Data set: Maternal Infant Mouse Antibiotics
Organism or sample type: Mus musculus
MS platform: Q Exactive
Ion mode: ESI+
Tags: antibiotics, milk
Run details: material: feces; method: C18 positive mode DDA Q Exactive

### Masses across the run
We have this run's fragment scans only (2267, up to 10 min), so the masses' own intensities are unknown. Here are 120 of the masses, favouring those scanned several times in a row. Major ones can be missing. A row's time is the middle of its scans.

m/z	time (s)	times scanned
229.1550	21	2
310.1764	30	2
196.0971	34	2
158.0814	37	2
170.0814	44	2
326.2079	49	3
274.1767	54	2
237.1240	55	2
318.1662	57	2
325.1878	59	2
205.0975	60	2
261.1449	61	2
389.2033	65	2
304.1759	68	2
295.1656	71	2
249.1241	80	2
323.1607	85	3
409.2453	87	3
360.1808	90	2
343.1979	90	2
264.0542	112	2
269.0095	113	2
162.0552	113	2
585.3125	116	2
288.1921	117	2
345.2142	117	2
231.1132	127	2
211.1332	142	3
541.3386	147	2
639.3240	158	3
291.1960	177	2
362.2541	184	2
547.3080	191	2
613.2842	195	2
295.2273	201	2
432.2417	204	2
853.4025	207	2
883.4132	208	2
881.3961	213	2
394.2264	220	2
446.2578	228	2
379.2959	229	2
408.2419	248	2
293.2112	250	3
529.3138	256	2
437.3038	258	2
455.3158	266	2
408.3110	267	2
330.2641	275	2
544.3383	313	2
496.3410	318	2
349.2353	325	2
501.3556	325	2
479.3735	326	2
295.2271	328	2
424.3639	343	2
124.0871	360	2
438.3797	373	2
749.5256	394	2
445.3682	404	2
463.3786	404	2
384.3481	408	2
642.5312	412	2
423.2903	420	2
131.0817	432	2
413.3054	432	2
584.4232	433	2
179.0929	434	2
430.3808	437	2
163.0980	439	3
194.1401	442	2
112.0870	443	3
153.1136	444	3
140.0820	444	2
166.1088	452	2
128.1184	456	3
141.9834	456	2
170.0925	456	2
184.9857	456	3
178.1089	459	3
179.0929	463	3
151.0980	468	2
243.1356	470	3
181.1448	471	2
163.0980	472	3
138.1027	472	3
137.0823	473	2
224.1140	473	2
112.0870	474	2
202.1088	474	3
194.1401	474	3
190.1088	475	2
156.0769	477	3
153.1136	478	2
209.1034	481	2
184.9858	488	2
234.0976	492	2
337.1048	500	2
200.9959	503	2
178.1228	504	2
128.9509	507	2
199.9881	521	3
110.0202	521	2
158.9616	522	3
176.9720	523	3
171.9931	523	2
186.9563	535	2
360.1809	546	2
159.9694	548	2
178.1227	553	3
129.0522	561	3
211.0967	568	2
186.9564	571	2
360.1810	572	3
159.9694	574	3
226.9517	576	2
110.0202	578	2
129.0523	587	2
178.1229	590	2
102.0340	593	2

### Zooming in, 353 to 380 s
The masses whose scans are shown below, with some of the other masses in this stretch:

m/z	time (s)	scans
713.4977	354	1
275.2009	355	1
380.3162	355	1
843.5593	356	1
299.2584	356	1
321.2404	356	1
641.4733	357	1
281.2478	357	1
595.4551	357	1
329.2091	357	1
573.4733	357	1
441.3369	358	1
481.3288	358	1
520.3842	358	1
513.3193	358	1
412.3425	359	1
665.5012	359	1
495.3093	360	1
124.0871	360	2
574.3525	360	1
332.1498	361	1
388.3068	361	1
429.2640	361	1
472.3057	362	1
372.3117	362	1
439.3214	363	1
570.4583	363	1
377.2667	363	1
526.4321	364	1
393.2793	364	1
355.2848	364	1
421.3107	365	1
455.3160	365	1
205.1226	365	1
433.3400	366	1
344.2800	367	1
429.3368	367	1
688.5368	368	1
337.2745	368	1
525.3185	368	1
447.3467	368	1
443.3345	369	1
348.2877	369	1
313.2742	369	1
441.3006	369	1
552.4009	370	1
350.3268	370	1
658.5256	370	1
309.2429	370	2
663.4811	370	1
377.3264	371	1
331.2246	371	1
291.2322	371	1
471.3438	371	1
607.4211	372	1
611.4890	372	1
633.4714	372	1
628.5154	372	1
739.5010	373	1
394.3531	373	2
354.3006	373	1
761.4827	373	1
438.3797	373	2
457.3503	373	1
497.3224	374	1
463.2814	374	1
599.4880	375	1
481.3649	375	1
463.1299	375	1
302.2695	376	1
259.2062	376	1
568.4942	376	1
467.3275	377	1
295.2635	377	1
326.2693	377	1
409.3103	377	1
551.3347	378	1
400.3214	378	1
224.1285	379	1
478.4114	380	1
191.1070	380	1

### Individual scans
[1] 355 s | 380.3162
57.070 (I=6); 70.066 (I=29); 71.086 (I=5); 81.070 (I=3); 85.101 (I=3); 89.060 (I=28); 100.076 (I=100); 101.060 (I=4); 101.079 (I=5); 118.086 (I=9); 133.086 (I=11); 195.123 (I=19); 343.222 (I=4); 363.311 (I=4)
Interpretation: Ion C23H42NO3+, likely [M+H]+ of C23H41NO3; structure open.

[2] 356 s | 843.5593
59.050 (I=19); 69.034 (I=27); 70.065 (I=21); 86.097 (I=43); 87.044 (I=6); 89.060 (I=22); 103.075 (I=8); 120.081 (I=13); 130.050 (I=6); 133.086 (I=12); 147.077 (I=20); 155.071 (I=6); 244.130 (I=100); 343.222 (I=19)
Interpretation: Best ion formula, uncertain: C45H75N6O9+.

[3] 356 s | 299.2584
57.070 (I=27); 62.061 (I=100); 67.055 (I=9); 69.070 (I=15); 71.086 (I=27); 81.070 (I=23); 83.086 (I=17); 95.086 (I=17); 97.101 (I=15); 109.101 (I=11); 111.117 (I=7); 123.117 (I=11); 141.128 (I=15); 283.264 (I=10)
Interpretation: Composition C18H35O3+; not identified further. Likely class: Fatty Acyls.
Ranked candidates for C18H34O3 [M+H]+:
  0.12 10-Oxooctadecanoic acid, CCCCCCCCC(=O)CCCCCCCCC(=O)O
  0.07 FA 18:1+1O, CCCCCCCCC1OC1CCCCCCCC(=O)O
  0.81 not listed

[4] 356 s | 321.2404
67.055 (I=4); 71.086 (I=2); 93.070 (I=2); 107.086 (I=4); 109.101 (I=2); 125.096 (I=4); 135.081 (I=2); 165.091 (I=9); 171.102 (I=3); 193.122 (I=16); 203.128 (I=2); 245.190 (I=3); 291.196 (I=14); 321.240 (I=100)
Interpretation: Best ion formula, uncertain: C18H34NaO3+.

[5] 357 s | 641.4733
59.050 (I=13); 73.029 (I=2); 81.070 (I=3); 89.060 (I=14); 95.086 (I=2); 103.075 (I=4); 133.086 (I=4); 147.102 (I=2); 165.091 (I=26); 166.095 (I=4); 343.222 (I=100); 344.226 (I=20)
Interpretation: Low-mass fragments fit 165.091 C10H13O2+, 89.060 C4H9O2+, 59.050 C3H7O+. Candidate ion formulas, none certain: C35H65N2O8+, score 0.16.

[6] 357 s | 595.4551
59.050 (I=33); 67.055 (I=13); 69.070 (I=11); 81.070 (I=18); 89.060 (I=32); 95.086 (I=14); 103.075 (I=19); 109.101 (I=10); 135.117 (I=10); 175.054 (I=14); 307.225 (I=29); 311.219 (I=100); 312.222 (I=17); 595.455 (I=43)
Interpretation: Ion C33H64NaO7+, likely [M+Na]+ of C33H64O7; structure open. This ion alone may not settle the call.

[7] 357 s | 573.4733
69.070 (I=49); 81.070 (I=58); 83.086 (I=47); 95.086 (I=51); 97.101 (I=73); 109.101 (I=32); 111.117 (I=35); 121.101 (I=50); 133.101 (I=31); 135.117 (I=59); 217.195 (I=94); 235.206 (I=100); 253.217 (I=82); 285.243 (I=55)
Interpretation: Appears at about the same time as scan 6, and the two masses fit one molecule, C33H64O7, as [M+Na]+ there and [M+H]+ here. So this ion is probably C33H65O7+.

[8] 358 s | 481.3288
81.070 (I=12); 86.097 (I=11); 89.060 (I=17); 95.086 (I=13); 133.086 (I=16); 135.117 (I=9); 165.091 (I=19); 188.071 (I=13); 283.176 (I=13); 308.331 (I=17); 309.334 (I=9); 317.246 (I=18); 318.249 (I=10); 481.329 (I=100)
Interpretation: Low-mass fragments fit 165.091 C10H13O2+, 95.086 C7H11+, 89.060 C4H9O2+, 86.097 C5H12N+, 81.070 C6H9+. Often a marker: 89.060 (polyethylene glycol unit), 86.097 (leucine or isoleucine immonium); isomers are possible.

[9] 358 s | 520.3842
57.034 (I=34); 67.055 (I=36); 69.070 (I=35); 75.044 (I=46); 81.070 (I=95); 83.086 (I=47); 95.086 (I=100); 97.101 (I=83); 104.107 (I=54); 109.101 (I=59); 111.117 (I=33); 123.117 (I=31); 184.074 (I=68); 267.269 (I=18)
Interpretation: Low-mass fragments fit 109.101 C8H13+, 104.107 C5H14NO+, 97.101 C7H13+, 95.086 C7H11+, 81.070 C6H9+. Often a marker: 104.107 (choline); isomers are possible. Candidate ion formulas, none certain: C27H54NO8+, score 0.42.

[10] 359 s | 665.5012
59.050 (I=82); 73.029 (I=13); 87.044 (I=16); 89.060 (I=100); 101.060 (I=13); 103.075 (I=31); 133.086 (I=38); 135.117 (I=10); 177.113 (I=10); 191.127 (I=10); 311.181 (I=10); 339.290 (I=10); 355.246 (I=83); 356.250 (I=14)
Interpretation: Low-mass fragments fit 103.075 C5H11O2+, 89.060 C4H9O2+, 87.044 C4H7O2+, 73.029 C3H5O2+, 59.050 C3H7O+. Often a marker: 89.060 (polyethylene glycol unit); isomers are possible.

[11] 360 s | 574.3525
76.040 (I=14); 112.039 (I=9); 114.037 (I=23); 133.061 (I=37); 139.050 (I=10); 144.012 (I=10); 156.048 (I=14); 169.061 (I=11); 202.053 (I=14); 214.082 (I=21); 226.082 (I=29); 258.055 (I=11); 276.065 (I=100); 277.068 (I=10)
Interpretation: Low-mass fragments fit 169.061 C7H9N2O3+, 139.050 C6H7N2O2+, 112.039 C5H6NO2+, 76.040 C2H6NO2+.

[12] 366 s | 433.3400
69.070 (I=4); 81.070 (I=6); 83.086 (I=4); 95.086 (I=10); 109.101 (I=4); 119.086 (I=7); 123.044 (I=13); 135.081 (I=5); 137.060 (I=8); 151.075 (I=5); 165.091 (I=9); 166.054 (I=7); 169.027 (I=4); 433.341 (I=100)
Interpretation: Low-mass fragments fit 165.091 C10H13O2+, 137.060 C8H9O2+, 123.044 C7H7O2+, 119.086 C9H11+, 95.086 C7H11+.

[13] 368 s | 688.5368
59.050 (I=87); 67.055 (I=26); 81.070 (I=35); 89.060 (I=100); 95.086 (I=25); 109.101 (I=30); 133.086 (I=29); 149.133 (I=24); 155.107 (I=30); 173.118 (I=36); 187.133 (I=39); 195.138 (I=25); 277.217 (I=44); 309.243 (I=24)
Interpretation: Low-mass fragments fit 173.118 C9H17O3+, 109.101 C8H13+, 89.060 C4H9O2+, 81.070 C6H9+, 59.050 C3H7O+. Often a marker: 89.060 (polyethylene glycol unit); isomers are possible. Candidate ion formulas, none certain: C38H74NO9+, score 0.84. The first would be C38H73NO9 as [M+H]+.

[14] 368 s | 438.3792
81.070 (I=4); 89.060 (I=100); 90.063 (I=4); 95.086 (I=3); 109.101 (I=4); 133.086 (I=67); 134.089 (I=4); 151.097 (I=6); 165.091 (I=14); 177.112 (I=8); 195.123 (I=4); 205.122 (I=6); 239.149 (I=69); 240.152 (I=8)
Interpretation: Ion C23H52NO6+, likely [M+NH4]+ of C23H48O6; structure open. Likely class: Organooxygen compounds.
Ranked candidates for C23H48O6 [M+NH4]+:
  0.13 2-[2-[2-[2-(2-tridecoxyethoxy)ethoxy]ethoxy]ethoxy]ethanol, CCCCCCCCCCCCCOCCOCCOCCOCCOCCO
  0.08 CCCCCCCCCCCC(C)OCCOCCOCCOCCOCCO (in silico)
  0.03 CCCCCCCC(CCCCC)OCCOCCOCCOCCOCCO
  0.76 not listed

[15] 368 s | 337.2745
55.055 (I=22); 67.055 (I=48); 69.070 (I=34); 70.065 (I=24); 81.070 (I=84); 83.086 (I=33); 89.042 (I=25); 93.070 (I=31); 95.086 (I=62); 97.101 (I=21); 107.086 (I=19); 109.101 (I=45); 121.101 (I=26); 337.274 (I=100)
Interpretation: Low-mass fragments fit 109.101 C8H13+, 95.086 C7H11+, 81.070 C6H9+, 69.070 C5H9+, 67.055 C5H7+.

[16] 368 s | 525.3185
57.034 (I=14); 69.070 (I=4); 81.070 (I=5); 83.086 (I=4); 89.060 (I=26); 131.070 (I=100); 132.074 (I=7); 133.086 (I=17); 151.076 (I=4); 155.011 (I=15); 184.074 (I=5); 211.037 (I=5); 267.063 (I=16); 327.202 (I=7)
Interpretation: Low-mass fragments fit 131.070 C6H11O3+, 89.060 C4H9O2+, 57.034 C3H5O+. Often a marker: 89.060 (polyethylene glycol unit); isomers are possible. Candidate ion formulas, none certain: C25H50O9P+, score 0.47.

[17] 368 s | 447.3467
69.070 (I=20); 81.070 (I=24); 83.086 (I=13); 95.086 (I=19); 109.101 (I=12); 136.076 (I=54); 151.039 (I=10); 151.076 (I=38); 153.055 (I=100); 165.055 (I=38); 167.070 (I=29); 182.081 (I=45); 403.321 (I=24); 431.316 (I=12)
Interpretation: Best ion formula, uncertain: C28H47O4+. A better scan would help confirm this.

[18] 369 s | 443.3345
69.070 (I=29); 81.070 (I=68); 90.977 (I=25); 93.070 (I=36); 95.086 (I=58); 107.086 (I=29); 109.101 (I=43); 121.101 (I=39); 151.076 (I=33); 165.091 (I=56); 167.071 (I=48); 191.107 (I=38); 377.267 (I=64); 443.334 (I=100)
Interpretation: Appears at about the same time as scan 14, and the two masses fit one molecule, C23H48O6, as [M+NH4]+ there and [M+Na]+ here. Going by this scan only: Low-mass fragments fit 167.071 C9H11O3+, 165.091 C10H13O2+, 109.101 C8H13+, 95.086 C7H11+, 81.070 C6H9+.

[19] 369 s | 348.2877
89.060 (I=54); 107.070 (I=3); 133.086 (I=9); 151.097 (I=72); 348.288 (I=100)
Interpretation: Low-mass fragments fit 151.097 C6H15O4+, 89.060 C4H9O2+. Often a marker: 89.060 (polyethylene glycol unit); isomers are possible.

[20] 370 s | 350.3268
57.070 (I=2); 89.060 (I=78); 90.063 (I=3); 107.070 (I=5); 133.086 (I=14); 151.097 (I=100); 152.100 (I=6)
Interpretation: Tentatively 2-[2-(2-tridecoxyethoxy)ethoxy]ethanol, CCCCCCCCCCCCCOCCOCCOCCO or a related isomer (C19H40O4, [M+NH4]+). Likely class: Organooxygen compounds.

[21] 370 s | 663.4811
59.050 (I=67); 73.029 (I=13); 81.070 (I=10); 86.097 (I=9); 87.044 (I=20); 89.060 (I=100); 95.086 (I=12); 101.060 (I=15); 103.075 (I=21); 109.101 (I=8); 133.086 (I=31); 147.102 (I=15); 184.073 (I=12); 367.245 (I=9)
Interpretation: Ion C37H68NaO8+, likely [M+Na]+ of C37H68O8; structure open. This ion alone may not settle the call.

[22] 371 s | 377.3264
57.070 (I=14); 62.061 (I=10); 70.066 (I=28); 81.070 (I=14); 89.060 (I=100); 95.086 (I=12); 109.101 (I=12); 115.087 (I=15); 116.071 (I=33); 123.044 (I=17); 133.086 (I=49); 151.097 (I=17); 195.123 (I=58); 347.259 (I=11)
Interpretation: Low-mass fragments fit 151.097 C6H15O4+, 123.044 C7H7O2+, 116.071 C5H10NO2+, 89.060 C4H9O2+, 70.066 C4H8N+. Often a marker: 89.060 (polyethylene glycol unit), 70.066 (proline immonium); isomers are possible.

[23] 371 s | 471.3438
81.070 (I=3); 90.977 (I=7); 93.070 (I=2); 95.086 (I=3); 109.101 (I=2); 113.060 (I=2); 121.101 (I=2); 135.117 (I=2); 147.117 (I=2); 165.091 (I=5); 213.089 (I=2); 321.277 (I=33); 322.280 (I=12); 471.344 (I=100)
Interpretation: Best ion formula, uncertain: C28H48NaO4+. A better scan would help confirm this.

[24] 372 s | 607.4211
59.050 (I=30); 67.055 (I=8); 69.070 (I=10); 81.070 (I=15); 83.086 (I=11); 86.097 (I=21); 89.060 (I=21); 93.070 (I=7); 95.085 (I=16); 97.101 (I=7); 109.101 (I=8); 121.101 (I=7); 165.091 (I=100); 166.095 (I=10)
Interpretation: Low-mass fragments fit 165.091 C10H13O2+, 95.085 C7H11+, 89.060 C4H9O2+, 86.097 C5H12N+, 81.070 C6H9+. Often a marker: 89.060 (polyethylene glycol unit); isomers are possible.

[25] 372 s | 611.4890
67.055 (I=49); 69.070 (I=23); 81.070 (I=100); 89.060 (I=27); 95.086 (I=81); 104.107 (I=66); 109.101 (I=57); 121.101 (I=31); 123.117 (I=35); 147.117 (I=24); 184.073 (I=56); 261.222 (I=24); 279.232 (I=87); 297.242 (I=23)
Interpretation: Low-mass fragments fit 109.101 C8H13+, 104.107 C5H14NO+, 95.086 C7H11+, 81.070 C6H9+, 67.055 C5H7+. Often a marker: 104.107 (choline); isomers are possible.

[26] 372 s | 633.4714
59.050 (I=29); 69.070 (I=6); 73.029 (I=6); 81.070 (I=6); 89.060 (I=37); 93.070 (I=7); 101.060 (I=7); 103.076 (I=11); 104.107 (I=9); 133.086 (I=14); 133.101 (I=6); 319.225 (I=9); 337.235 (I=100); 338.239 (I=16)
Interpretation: Best ion formula, uncertain: C36H66NaO7+. A better scan would help confirm this.

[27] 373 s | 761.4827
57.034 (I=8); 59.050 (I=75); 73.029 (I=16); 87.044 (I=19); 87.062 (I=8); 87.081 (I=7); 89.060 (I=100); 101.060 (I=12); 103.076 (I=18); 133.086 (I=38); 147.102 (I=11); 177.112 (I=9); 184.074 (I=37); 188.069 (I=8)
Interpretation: Low-mass fragments fit 103.076 C5H11O2+, 89.060 C4H9O2+, 87.044 C4H7O2+, 73.029 C3H5O2+, 59.050 C3H7O+. Often a marker: 89.060 (polyethylene glycol unit); isomers are possible.

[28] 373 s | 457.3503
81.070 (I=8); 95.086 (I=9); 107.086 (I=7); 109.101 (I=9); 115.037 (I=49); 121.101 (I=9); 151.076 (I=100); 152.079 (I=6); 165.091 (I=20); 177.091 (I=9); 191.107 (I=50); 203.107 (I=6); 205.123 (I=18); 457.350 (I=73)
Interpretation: Low-mass fragments fit 165.091 C10H13O2+, 151.076 C9H11O2+, 109.101 C8H13+, 95.086 C7H11+, 81.070 C6H9+.

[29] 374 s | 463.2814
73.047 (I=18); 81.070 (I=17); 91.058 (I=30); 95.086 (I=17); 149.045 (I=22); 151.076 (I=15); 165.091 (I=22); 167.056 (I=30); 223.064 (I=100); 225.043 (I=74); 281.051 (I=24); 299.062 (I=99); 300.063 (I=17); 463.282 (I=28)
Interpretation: Low-mass fragments fit 165.091 C10H13O2+, 151.076 C9H11O2+, 95.086 C7H11+, 81.070 C6H9+.

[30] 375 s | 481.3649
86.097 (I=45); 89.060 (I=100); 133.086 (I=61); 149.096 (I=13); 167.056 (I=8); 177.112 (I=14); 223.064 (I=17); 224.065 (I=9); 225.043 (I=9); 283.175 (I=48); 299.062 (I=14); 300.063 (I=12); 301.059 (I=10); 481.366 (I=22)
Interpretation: Low-mass fragments fit 149.096 C10H13O+, 89.060 C4H9O2+, 86.097 C5H12N+. Often a marker: 89.060 (polyethylene glycol unit), 86.097 (leucine or isoleucine immonium); isomers are possible.

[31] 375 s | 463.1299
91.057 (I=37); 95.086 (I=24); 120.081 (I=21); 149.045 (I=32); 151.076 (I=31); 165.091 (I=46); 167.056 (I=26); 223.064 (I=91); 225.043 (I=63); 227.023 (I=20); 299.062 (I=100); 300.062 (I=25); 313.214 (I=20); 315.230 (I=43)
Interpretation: Low-mass fragments fit 165.091 C10H13O2+, 151.076 C9H11O2+, 149.045 C5H9O5+, 120.081 C8H10N+, 95.086 C7H11+. Often a marker: 120.081 (phenylalanine immonium); isomers are possible. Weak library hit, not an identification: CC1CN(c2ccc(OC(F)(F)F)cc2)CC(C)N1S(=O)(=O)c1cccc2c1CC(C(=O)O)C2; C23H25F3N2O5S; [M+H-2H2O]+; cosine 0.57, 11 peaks.

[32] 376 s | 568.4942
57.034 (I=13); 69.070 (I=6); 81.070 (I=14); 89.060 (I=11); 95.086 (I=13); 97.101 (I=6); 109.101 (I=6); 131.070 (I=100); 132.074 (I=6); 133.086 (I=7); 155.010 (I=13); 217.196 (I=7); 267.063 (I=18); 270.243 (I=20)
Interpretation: Best ion formula, uncertain: C34H66NO5+.

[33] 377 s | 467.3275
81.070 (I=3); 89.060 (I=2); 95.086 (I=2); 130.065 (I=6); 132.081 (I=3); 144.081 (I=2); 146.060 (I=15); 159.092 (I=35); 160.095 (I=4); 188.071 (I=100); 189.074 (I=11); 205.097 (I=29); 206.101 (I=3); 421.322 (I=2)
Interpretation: Composition C29H43N2O3+; not identified further. Likely class: Carboxylic acids and derivatives.

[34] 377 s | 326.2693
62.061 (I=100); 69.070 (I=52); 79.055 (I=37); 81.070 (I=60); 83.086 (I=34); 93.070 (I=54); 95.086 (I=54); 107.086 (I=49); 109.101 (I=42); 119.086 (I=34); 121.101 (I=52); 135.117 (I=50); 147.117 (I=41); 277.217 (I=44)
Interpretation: Composition C19H36NO3+; not identified further.

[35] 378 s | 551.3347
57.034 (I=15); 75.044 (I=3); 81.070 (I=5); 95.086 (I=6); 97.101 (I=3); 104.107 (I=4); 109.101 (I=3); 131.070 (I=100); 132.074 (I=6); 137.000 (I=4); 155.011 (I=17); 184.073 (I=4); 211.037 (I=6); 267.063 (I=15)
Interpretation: Best ion formula, uncertain: C27H52O9P+.

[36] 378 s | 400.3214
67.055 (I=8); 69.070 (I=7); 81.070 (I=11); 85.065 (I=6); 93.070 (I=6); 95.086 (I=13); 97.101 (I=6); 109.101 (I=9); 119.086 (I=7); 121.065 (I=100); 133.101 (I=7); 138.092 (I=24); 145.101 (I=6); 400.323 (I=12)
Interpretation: Level 3: C26H41NO2 | [M+H]+ | FA 18:2 amide of tyramine or isomer. Compound class: N-acyl amide.

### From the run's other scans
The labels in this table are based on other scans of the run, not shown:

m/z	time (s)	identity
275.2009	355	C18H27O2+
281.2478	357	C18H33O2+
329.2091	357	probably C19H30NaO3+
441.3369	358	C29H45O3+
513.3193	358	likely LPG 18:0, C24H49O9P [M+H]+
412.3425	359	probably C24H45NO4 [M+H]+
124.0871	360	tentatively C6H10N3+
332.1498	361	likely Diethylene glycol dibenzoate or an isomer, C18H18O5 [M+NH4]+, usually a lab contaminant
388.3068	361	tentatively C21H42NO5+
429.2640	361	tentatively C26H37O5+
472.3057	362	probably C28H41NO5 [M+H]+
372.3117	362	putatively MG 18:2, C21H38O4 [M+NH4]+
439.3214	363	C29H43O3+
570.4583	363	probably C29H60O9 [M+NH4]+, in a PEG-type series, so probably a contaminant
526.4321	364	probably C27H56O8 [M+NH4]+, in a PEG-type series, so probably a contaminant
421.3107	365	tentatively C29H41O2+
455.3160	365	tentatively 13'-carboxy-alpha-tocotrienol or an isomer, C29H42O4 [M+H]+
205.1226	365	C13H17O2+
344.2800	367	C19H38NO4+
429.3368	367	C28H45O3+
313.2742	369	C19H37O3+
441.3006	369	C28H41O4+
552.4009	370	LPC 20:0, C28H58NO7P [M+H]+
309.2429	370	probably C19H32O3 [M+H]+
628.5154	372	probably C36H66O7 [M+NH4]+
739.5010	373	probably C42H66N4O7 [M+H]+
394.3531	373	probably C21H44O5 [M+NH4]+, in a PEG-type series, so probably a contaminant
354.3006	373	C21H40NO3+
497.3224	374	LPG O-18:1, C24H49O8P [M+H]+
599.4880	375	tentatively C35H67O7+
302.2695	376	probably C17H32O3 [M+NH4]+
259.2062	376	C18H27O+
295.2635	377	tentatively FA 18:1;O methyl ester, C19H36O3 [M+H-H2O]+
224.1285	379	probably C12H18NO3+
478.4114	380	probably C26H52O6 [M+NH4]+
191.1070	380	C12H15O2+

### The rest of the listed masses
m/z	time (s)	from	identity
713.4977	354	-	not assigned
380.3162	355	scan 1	probably C23H41NO3 [M+H]+
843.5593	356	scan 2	tentatively C45H75N6O9+
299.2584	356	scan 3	C18H35O3+
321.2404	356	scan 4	tentatively C18H34NaO3+
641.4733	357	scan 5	not assigned
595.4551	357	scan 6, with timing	probably [M+Na]+ of the molecule that gives 573.4733 (C33H64O7)
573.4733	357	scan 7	probably C33H64O7 [M+H]+
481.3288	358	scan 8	not assigned
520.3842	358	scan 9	not assigned
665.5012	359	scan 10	not assigned
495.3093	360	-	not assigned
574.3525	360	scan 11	not assigned
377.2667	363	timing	probably [M+Na]+ of the molecule that gives 372.3117 (putatively MG 18:2)
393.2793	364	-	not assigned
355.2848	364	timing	probably [M+H]+ of the molecule that gives 372.3117 (putatively MG 18:2)
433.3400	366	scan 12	not assigned
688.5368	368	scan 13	not assigned
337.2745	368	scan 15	not assigned
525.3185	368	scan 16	not assigned
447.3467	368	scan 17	tentatively C28H47O4+
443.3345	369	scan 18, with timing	probably [M+Na]+ of the molecule that gives 438.3797 (C23H48O6), in a PEG-type series, so probably a contaminant
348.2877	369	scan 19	not assigned
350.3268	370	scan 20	tentatively 2-[2-(2-tridecoxyethoxy)ethoxy]ethanol or an isomer, C19H40O4 [M+NH4]+, usually a lab contaminant
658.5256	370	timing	probably [M+NH4]+ of the molecule that gives 663.4811 (C37H68O8)
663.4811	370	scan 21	probably C37H68O8 [M+Na]+
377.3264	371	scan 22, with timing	probably [M+H]+ of the molecule that gives 394.3531 (C21H44O5), in a PEG-type series, so probably a contaminant
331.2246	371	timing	probably [M+Na]+ of the molecule that gives 309.2429 (C19H32O3)
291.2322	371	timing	probably [M+H-H2O]+ of the molecule that gives 309.2429 (C19H32O3)
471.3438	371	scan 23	tentatively C28H48NaO4+
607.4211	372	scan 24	not assigned
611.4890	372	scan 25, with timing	probably [M+H]+ of the molecule that gives 628.5154 (C36H66O7)
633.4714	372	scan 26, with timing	probably [M+Na]+ of the molecule that gives 628.5154 (C36H66O7)
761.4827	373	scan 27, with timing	probably [M+Na]+ of the molecule that gives 739.5010 (C42H66N4O7)
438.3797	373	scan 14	probably C23H48O6 [M+NH4]+, in a PEG-type series, so probably a contaminant
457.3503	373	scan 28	not assigned
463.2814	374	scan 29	not assigned
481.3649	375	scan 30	not assigned
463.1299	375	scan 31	not assigned
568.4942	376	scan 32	tentatively C34H66NO5+
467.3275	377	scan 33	C29H43N2O3+
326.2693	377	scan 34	C19H36NO3+
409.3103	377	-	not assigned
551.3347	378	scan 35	tentatively C27H52O9P+
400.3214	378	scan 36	tentatively FA 18:2 amide of tyramine or an isomer, C26H41NO2 [M+H]+

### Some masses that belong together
- At 357 s, 2 masses probably come from one molecule, C33H64O7: 573.4733 [M+H]+ and 595.4551 [M+Na]+.
- At 362 s, 3 masses probably come from one molecule, putatively MG 18:2 (C21H38O4): 372.3117 [M+NH4]+, 355.2848 [M+H]+ and 377.2667 [M+Na]+.
- At 370 s, 3 masses probably come from one molecule, C19H32O3: 309.2429 [M+H]+, 331.2246 [M+Na]+ and 291.2322 [M+H-H2O]+.
- At 370 s, 2 masses probably come from one molecule, C37H68O8: 663.4811 [M+Na]+ and 658.5256 [M+NH4]+.
- At 372 s, 3 masses probably come from one molecule, C36H66O7: 628.5154 [M+NH4]+, 611.4890 [M+H]+ and 633.4714 [M+Na]+.
- At 373 s, 2 masses probably come from one molecule, C42H66N4O7: 739.5010 [M+H]+ and 761.4827 [M+Na]+.
- At 373 s, 2 masses probably come from one molecule, C21H44O5, in a PEG-type series, so probably a contaminant: 394.3531 [M+NH4]+ and 377.3264 [M+H]+.
- At 373 s, 2 masses probably come from one molecule, C23H48O6, in a PEG-type series, so probably a contaminant: 438.3797 [M+NH4]+ and 443.3345 [M+Na]+.